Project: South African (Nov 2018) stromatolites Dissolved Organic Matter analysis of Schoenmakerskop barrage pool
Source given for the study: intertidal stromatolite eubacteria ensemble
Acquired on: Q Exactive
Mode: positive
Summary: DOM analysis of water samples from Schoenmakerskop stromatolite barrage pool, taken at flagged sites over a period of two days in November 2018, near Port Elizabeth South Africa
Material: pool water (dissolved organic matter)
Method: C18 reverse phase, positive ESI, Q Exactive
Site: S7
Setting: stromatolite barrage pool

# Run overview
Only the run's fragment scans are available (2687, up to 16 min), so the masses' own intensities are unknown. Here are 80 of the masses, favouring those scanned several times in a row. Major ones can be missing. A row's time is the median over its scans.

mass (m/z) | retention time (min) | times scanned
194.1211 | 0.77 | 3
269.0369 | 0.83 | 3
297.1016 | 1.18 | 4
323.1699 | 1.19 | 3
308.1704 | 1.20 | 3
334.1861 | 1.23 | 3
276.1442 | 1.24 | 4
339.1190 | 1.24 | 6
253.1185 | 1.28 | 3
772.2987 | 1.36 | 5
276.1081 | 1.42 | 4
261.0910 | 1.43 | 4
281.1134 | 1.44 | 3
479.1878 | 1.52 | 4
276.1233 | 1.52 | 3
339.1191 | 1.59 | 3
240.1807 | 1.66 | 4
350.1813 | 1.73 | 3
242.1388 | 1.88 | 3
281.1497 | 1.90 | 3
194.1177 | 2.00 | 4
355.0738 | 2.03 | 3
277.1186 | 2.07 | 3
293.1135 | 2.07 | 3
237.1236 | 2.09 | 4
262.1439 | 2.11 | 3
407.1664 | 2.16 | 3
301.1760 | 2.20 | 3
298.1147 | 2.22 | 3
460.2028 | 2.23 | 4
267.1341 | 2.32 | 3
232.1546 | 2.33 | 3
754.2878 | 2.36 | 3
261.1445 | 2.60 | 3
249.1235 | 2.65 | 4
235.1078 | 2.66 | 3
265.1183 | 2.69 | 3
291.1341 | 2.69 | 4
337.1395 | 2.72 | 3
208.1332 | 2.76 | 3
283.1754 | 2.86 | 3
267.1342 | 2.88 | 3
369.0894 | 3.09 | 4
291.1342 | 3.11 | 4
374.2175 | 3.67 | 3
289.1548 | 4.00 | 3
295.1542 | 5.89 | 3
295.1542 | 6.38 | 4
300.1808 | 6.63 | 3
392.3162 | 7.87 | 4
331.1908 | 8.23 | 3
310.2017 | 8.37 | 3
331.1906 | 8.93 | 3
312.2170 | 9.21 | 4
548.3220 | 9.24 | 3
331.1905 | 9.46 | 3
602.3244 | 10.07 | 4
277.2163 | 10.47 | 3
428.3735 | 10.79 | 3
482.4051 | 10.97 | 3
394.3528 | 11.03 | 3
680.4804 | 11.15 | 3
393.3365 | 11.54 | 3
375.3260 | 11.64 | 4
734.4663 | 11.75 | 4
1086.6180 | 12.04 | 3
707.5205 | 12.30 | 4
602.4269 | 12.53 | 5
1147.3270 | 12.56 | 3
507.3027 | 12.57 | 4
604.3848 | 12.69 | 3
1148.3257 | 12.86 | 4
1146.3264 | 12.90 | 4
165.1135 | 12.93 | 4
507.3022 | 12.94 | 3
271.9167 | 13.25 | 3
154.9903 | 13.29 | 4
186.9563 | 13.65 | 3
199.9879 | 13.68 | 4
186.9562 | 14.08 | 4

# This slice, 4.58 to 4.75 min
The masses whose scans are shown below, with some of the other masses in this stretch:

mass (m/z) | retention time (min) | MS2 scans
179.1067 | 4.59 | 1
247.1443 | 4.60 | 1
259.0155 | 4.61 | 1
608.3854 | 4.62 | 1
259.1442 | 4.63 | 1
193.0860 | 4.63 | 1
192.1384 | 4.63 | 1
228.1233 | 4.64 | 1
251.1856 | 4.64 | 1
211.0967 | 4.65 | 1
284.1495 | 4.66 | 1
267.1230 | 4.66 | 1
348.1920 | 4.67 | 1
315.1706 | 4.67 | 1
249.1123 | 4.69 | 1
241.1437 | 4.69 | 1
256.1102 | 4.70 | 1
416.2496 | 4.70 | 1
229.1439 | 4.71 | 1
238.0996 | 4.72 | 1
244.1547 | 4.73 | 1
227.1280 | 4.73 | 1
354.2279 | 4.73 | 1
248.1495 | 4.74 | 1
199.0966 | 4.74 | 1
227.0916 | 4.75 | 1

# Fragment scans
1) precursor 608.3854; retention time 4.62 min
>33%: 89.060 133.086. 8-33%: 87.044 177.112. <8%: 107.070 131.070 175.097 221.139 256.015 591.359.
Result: C26H54O14, [M+NH4]+: HO-PEG13-OH or an isomer (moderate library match). OCCOCCOCCOCCOCCOCCOCCOCCOCCOCCOCCOCCOCCO.
Peaks: m/z 221.139 C10H21O5+ | m/z 177.112 C8H17O4+ | m/z 89.060 C4H9O2+ | m/z 87.044 C4H7O2+

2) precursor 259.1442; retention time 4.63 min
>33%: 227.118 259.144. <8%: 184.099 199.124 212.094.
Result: Likely formula C15H18N2O2 ([M+H]+, ion C15H19N2O2+).
Peaks: m/z 259.144 precursor | m/z 227.118 C14H15N2O+ (CH4O lost)

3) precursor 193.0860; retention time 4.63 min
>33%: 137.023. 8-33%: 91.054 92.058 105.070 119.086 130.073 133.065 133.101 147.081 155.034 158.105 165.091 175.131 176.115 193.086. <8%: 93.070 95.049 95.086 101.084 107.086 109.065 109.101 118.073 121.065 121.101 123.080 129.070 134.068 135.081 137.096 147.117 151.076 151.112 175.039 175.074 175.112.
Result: Composition C11H13O3+; not identified further.
Peaks: m/z 193.086 precursor | m/z 165.091 C10H13O2+ (CO lost) | m/z 151.076 C9H11O2+ (C2H2O lost) | m/z 147.081 C10H11O+ (CH2O2 lost) | m/z 137.096 C9H13O+ (C2O2 lost) | m/z 137.023 C7H5O3+ (C4H8 lost) | m/z 133.065 C9H9O+ (C2H4O2 lost) | m/z 129.070 C10H9+ (CH2O2 + H2O lost) | m/z 119.086 C9H11+ (C2H2O3 lost) | m/z 105.070 C8H9+ (C3H4O3 lost) | m/z 95.086 C7H11+ (C4H2O3 lost) | m/z 93.070 C7H9+ (C4H4O3 lost) | m/z 91.054 C7H7+ (C4H6O3 lost)

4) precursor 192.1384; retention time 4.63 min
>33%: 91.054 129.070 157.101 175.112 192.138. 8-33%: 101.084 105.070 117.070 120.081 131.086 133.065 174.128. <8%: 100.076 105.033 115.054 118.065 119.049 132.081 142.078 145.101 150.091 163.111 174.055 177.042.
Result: Likely formula C12H17NO ([M+H]+, ion C12H18NO+).
Peaks: m/z 192.138 precursor | m/z 175.112 C12H15O+ (NH3 lost) | m/z 174.128 C12H16N+ (H2O lost) | m/z 157.101 C12H13+ (H2O + NH3 lost) | m/z 133.065 C9H9O+ (C3H9N lost) | m/z 132.081 C9H10N+ (C3H8O lost) | m/z 131.086 C10H11+ (C2H7NO lost) | m/z 129.070 C10H9+ | m/z 120.081 C8H10N+ (C4H8O lost) | m/z 117.070 C9H9+ (C3H9NO lost) | m/z 115.054 C9H7+ | m/z 105.070 C8H9+ (C4H9NO lost) | m/z 105.033 C7H5O+ (C5H13N lost) | m/z 100.076 C5H10NO+ (C7H8 lost) | m/z 91.054 C7H7+ (C5H11NO lost)

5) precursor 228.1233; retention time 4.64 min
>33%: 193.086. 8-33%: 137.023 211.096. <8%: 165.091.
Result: Composition C11H18NO4+; not identified further.
Peaks: m/z 211.096 C11H15O4+ (NH3 lost) | m/z 193.086 C11H13O3+ (H2O + NH3 lost) | m/z 165.091 C10H13O2+ (CH5NO2 lost)

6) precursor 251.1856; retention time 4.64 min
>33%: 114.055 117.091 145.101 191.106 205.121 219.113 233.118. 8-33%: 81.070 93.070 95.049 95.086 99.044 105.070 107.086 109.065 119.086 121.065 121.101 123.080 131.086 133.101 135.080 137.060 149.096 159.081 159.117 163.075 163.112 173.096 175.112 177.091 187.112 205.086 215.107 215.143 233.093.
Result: Small ions: 117.091 C6H13O2+. No confident formula. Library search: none.

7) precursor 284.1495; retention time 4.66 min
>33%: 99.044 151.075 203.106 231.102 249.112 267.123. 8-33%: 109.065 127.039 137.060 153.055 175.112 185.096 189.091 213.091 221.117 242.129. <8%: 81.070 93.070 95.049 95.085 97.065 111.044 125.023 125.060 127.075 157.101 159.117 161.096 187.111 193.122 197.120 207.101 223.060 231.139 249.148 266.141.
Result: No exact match. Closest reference: Ambrosic acid, C=C(C(=O)O)C1CC2(C)C(=O)CCC23OC1CC3C ([M+NH4]+ 282.1700), shifted by +1.9793 (+O -CH2). Ion C14H22NO5+, neutral C14H18O5. The formula is firmer than the structure.
Peaks: m/z 267.123 C14H19O5+ (NH3 lost) | m/z 249.112 C14H17O4+ (H2O + NH3 lost) | m/z 231.102 C14H15O3+ (2 H2O + NH3 lost) | m/z 221.117 C13H17O3+ (CH5NO2 lost) | m/z 213.091 C14H13O2+ | m/z 203.106 C13H15O2+ | m/z 193.122 C12H17O2+ (C2H5NO3 lost) | m/z 189.091 C12H13O2+ | m/z 187.111 C13H15O+ | m/z 185.096 C13H13O+ | m/z 175.112 C12H15O+ (C2H7NO4 lost) | m/z 161.096 C11H13O+ (C3H9NO4 lost) | m/z 159.117 C12H15+ (C2H7NO5 lost) | m/z 157.101 C12H13+ | m/z 151.075 C9H11O2+ (C5H11NO3 lost) | m/z 127.075 C7H11O2+ (C7H11NO3 lost) | m/z 127.039 C6H7O3+ (C8H15NO2 lost) | m/z 125.060 C7H9O2+ (C7H13NO3 lost) | m/z 111.044 C6H7O2+ (C8H15NO3 lost) | m/z 109.065 C7H9O+ (C7H13NO4 lost) | m/z 99.044 C5H7O2+ (C9H15NO3 lost) | m/z 81.070 C6H9+

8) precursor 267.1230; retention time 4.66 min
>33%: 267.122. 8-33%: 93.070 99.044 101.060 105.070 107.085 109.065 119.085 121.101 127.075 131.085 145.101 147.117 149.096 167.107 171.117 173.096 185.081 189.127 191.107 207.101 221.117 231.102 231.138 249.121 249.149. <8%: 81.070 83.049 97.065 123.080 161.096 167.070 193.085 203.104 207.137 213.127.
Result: Appears at about the same time as scan 7, and the two masses fit one molecule, C14H18O5, as [M+NH4]+ there and [M+H]+ here. That would make the ion C14H19O5+.
Ranked candidates for C14H18O5 [M+H]+: CC1(C)CC(=O)C2=C(C1)OC1(O)CC2C2COC1O2 12% | CC12OC3CC4OC(=O)CC5CCCC(C3)(O1)C54O2 3% | something else 85%
Peaks: m/z 267.122 precursor | m/z 231.102 C14H15O3+ (2 H2O lost) | m/z 221.117 C13H17O3+ (CH2O2 lost) | m/z 207.101 C12H15O3+ (C2H4O2 lost) | m/z 193.085 C11H13O3+ (C3H6O2 lost) | m/z 191.107 C12H15O2+ (C2H4O3 lost) | m/z 189.127 C13H17O+ (CH2O4 lost) | m/z 185.081 C9H13O4+ (C5H6O lost) | m/z 173.096 C12H13O+ (C2H6O4 lost) | m/z 171.117 C13H15+ (CH4O5 lost) | m/z 167.107 C10H15O2+ (C4H4O3 lost) | m/z 167.070 C9H11O3+ (C5H8O2 lost) | m/z 161.096 C11H13O+ (C3H6O4 lost) | m/z 149.096 C10H13O+ (C4H6O4 lost) | m/z 147.117 C11H15+ (C3H4O5 lost) | m/z 131.085 C10H11+ (C4H8O5 lost) | m/z 127.075 C7H11O2+ (C7H8O3 lost) | m/z 119.085 C9H11+ (C5H8O5 lost) | m/z 109.065 C7H9O+ (C7H10O4 lost) | m/z 107.085 C8H11+ (C6H8O5 lost) | m/z 105.070 C8H9+ (C6H10O5 lost) | m/z 101.060 C5H9O2+ (C9H10O3 lost) | m/z 99.044 C5H7O2+ (C9H12O3 lost) | m/z 97.065 C6H9O+ (C8H10O4 lost) | m/z 93.070 C7H9+ (C7H10O5 lost) | m/z 83.049 C5H7O+ (C9H12O4 lost) | m/z 81.070 C6H9+ (C8H10O5 lost)

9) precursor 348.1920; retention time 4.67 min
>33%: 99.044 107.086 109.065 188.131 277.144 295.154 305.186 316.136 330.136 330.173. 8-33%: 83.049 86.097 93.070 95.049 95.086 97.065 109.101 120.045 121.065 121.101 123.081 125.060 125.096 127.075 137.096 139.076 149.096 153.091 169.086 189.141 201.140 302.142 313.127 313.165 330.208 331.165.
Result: Losses from the precursor: NH3 to 331.165, HNCO to 305.186. Small ions: 169.086 C9H13O3+, 153.091 C9H13O2+, 149.096 C10H13O+, 139.076 C8H11O2+, 137.096 C9H13O+, 127.075 C7H11O2+, 125.096 C8H13O+, 125.060 C7H9O2+, 121.065 C8H9O+, 109.101 C8H13+, 109.065 C7H9O+, 107.086 C8H11+, 99.044 C5H7O2+, 97.065 C6H9O+, 95.086 C7H11+, 95.049 C6H7O+, 93.070 C7H9+, 86.097 C5H12N+, 83.049 C5H7O+. Commonly read as 86.097 (leucine or isoleucine immonium), though other structures fit. No confident formula. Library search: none.

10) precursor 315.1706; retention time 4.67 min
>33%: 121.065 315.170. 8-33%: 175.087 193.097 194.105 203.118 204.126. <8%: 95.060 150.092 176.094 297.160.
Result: Likely formula C18H22N2O3 ([M+H]+, ion C18H23N2O3+).
Peaks: m/z 315.170 precursor | m/z 204.126 C12H16N2O+• | m/z 203.118 C12H15N2O+ (C6H8O2 lost) | m/z 194.105 C10H14N2O2+• | m/z 193.097 C10H13N2O2+ (C8H10O lost) | m/z 175.087 C10H11N2O+ (C8H12O2 lost) | m/z 121.065 C8H9O+ (C10H14N2O2 lost)

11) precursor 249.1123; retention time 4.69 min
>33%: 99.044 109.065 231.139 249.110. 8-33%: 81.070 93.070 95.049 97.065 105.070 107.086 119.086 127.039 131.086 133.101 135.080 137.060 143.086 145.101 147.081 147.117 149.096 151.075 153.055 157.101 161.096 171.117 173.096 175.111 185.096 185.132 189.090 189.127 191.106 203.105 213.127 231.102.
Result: Comes out with scan 7, and the two masses fit one molecule, C14H18O5, as [M+NH4]+ there and [M+H-H2O]+ here. Without that clue: Losses from the precursor: H2O to 231.102, C2H4O2 to 189.090, CH2O2 + H2O to 185.096, C2H2O3 to 175.111. Small ions: 171.117 C13H15+, 157.101 C12H13+, 153.055 C8H9O3+, 151.075 C9H11O2+, 149.096 C10H13O+, 147.117 C11H15+, 143.086 C11H11+, 137.060 C8H9O2+, 131.086 C10H11+, 127.039 C6H7O3+, 119.086 C9H11+, 109.065 C7H9O+, 107.086 C8H11+, 105.070 C8H9+, 99.044 C5H7O2+, 97.065 C6H9O+, 95.049 C6H7O+, 93.070 C7H9+, 81.070 C6H9+. No confident formula. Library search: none.

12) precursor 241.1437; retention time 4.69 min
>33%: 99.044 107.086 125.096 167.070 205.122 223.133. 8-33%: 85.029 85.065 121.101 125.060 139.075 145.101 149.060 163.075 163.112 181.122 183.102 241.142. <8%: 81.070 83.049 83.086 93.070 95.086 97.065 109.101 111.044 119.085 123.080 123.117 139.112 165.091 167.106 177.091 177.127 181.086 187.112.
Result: Likely formula C13H20O4 ([M+H]+, ion C13H21O4+).
Peaks: m/z 241.142 precursor | m/z 223.133 C13H19O3+ (H2O lost) | m/z 205.122 C13H17O2+ (2 H2O lost) | m/z 187.112 C13H15O+ (3 H2O lost) | m/z 183.102 C10H15O3+ (C3H6O lost) | m/z 181.122 C11H17O2+ (C2H4O2 lost) | m/z 167.106 C10H15O2+ (C3H6O2 lost) | m/z 167.070 C9H11O3+ (C4H10O lost) | m/z 165.091 C10H13O2+ (C3H8O2 lost) | m/z 163.112 C11H15O+ (C2H6O3 lost) | m/z 163.075 C10H11O2+ | m/z 139.112 C9H15O+ (C4H6O3 lost) | m/z 139.075 C8H11O2+ (C5H10O2 lost) | m/z 125.096 C8H13O+ (C5H8O3 lost) | m/z 125.060 C7H9O2+ (C6H12O2 lost) | m/z 123.117 C9H15+ (C4H6O4 lost) | m/z 119.085 C9H11+ (C4H10O4 lost) | m/z 111.044 C6H7O2+ (C7H14O2 lost) | m/z 109.101 C8H13+ (C5H8O4 lost) | m/z 107.086 C8H11+ (C5H10O4 lost) | m/z 99.044 C5H7O2+ (C8H14O2 lost) | m/z 95.086 C7H11+ (C6H10O4 lost) | m/z 93.070 C7H9+ (C6H12O4 lost) | m/z 85.065 C5H9O+ (C8H12O3 lost) | m/z 85.029 C4H5O2+ (C9H16O2 lost) | m/z 83.086 C6H11+ (C7H10O4 lost) | m/z 83.049 C5H7O+ (C8H14O3 lost) | m/z 81.070 C6H9+ (C7H12O4 lost)

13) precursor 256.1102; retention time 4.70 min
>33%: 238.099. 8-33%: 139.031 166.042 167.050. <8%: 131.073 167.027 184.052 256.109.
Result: Radafaxine, CC1NC(C)(C)COC1(O)c1cccc(Cl)c1 or a close isomer (C13H18ClNO2, [M+H]+).
Ranked candidates for C13H18ClNO2 [M+H]+: Radafaxine, CC1NC(C)(C)COC1(O)c1cccc(Cl)c1 10% | hydroxybupropion, CC(NC(C)(C)CO)C(=O)c1cccc(Cl)c1 3% | something else 87%
Peaks: m/z 256.109 precursor | m/z 238.099 C13H17ClNO+ (H2O lost) | m/z 184.052 C9H11ClNO+ (C4H8O lost) | m/z 167.050 C9H10ClN+• | m/z 166.042 C9H9ClN+ (C4H10O2 lost) | m/z 139.031 C8H8Cl+ (C5H11NO2 lost)

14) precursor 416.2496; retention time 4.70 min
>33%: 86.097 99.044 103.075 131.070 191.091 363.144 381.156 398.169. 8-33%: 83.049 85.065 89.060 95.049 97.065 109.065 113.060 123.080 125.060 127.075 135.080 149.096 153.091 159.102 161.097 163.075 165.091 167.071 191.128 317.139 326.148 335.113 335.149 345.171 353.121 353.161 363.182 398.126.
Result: Composition C17H38NO10+; not identified further. A better scan would help confirm this.
Peaks: m/z 191.128 C9H19O4+ | m/z 191.091 C8H15O5+ | m/z 167.071 C9H11O3+ | m/z 165.091 C10H13O2+ | m/z 163.075 C10H11O2+ | m/z 161.097 C11H13O+ | m/z 159.102 C8H15O3+ | m/z 153.091 C9H13O2+ | m/z 149.096 C10H13O+ | m/z 131.070 C6H11O3+ | m/z 127.075 C7H11O2+ | m/z 125.060 C7H9O2+ | m/z 113.060 C6H9O2+ | m/z 109.065 C7H9O+ | m/z 103.075 C5H11O2+ | m/z 99.044 C5H7O2+ | m/z 97.065 C6H9O+ | m/z 95.049 C6H7O+ | m/z 89.060 C4H9O2+ | m/z 85.065 C5H9O+ | m/z 83.049 C5H7O+

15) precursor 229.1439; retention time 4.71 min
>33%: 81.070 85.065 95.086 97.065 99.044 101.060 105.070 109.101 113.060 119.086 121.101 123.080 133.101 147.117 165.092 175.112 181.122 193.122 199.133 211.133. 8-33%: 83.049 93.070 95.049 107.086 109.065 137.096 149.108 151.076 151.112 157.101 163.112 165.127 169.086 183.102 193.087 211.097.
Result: Level 4: C12H20O4 | [M+H]+.
Peaks: m/z 211.133 C12H19O3+ (H2O lost) | m/z 199.133 C11H19O3+ (CH2O lost) | m/z 193.122 C12H17O2+ (2 H2O lost) | m/z 183.102 C10H15O3+ (C2H6O lost) | m/z 181.122 C11H17O2+ (CH4O2 lost) | m/z 175.112 C12H15O+ (3 H2O lost) | m/z 169.086 C9H13O3+ (C3H8O lost) | m/z 165.127 C11H17O+ (CH2O2 + H2O lost) | m/z 165.092 C10H13O2+ | m/z 163.112 C11H15O+ | m/z 157.101 C12H13+ | m/z 151.112 C10H15O+ (C2H6O3 lost) | m/z 151.076 C9H11O2+ | m/z 147.117 C11H15+ | m/z 137.096 C9H13O+ (C3H8O3 lost) | m/z 119.086 C9H11+ | m/z 113.060 C6H9O2+ (C6H12O2 lost) | m/z 109.101 C8H13+ (C4H8O4 lost) | m/z 109.065 C7H9O+ (C5H12O3 lost) | m/z 107.086 C8H11+ (C4H10O4 lost) | m/z 105.070 C8H9+ | m/z 101.060 C5H9O2+ (C7H12O2 lost) | m/z 99.044 C5H7O2+ (C7H14O2 lost) | m/z 97.065 C6H9O+ (C6H12O3 lost) | m/z 95.086 C7H11+ (C5H10O4 lost) | m/z 95.049 C6H7O+ (C6H14O3 lost) | m/z 93.070 C7H9+ (C5H12O4 lost) | m/z 85.065 C5H9O+ (C7H12O3 lost) | m/z 83.049 C5H7O+ (C7H14O3 lost) | m/z 81.070 C6H9+ (C6H12O4 lost)

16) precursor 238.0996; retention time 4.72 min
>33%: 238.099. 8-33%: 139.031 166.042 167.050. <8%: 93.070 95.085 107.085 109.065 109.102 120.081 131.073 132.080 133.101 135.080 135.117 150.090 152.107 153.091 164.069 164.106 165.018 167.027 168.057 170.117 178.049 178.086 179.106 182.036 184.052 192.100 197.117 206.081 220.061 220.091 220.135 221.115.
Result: Comes out with scan 13, and together they fit one molecule, C13H18ClNO2, as [M+H]+ there and [M+H-H2O]+ here. So this ion is probably C13H17ClNO+.
Ranked candidates for C13H18ClNO2 [M+H-H2O]+: Radafaxine, CC1NC(C)(C)COC1(O)c1cccc(Cl)c1 25% | hydroxybupropion, CC(NC(C)(C)CO)C(=O)c1cccc(Cl)c1 18% | 2-(4-chlorophenyl)-3,5,5-trimethylmorpholin-2-ol, CC1NC(C)(C)COC1(O)c1ccc(Cl)cc1 3% | something else 54%
Peaks: m/z 238.099 precursor | m/z 184.052 C9H11ClNO+ (C4H6 lost) | m/z 182.036 C9H9ClNO+ (C4H8 lost) | m/z 168.057 C9H11ClN+ (C4H6O lost) | m/z 167.050 C9H10ClN+• | m/z 166.042 C9H9ClN+ (C4H8O lost) | m/z 152.107 C9H14NO+ (C4H3Cl lost) | m/z 150.090 C9H12NO+ (C4H5Cl lost) | m/z 139.031 C8H8Cl+ (C5H9NO lost) | m/z 135.117 C10H15+ (C3H2ClNO lost) | m/z 132.080 C9H10N+ (C4H7ClO lost) | m/z 131.073 C9H9N+• | m/z 120.081 C8H10N+ (C5H7ClO lost) | m/z 109.102 C8H13+ (C5H4ClNO lost) | m/z 109.065 C7H9O+ (C6H8ClN lost) | m/z 107.085 C8H11+ (C5H6ClNO lost) | m/z 95.085 C7H11+ (C6H6ClNO lost) | m/z 93.070 C7H9+ (C6H8ClNO lost)

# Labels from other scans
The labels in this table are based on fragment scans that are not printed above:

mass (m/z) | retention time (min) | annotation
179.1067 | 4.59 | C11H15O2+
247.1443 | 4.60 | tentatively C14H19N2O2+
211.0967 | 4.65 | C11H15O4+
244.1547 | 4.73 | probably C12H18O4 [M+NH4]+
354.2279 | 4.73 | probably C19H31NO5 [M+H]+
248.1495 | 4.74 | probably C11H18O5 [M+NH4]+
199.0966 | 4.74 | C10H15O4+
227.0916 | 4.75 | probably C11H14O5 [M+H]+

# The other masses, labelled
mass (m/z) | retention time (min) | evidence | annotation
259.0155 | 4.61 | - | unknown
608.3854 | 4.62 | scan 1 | tentatively HO-PEG13-OH or an isomer, C26H54O14 [M+NH4]+, usually a lab contaminant
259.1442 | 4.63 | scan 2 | probably C15H18N2O2 [M+H]+
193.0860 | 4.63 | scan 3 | C11H13O3+
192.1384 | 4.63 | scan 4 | probably C12H17NO [M+H]+
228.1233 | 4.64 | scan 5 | C11H18NO4+
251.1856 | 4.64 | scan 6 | unknown
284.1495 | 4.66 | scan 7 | probably C14H18O5 [M+NH4]+
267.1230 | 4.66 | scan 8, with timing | probably [M+H]+ of the molecule that gives 284.1495 (C14H18O5)
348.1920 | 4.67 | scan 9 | unknown
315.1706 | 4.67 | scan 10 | probably C18H22N2O3 [M+H]+
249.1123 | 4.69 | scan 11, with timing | probably [M+H-H2O]+ of the molecule that gives 284.1495 (C14H18O5)
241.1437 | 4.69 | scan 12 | probably C13H20O4 [M+H]+
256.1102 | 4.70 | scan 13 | Radafaxine or an isomer, C13H18ClNO2 [M+H]+
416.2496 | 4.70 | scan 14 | probably C17H38NO10+
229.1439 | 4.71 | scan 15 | probably C12H20O4 [M+H]+
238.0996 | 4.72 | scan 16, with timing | probably [M+H-H2O]+ of the molecule that gives 256.1102 (Radafaxine or an isomer)
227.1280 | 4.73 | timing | probably [M+H]+ of the molecule that gives 244.1547 (C12H18O4)

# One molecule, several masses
- At 4.66 min, 3 masses probably come from one molecule, C14H18O5: 284.1495 [M+NH4]+, 267.1230 [M+H]+ and 249.1123 [M+H-H2O]+.
- At 4.70 min, 2 masses probably come from one molecule, Radafaxine or an isomer (C13H18ClNO2): 256.1102 [M+H]+ and 238.0996 [M+H-H2O]+.
- At 4.73 min, 2 masses probably come from one molecule, C12H18O4: 244.1547 [M+NH4]+ and 227.1280 [M+H]+.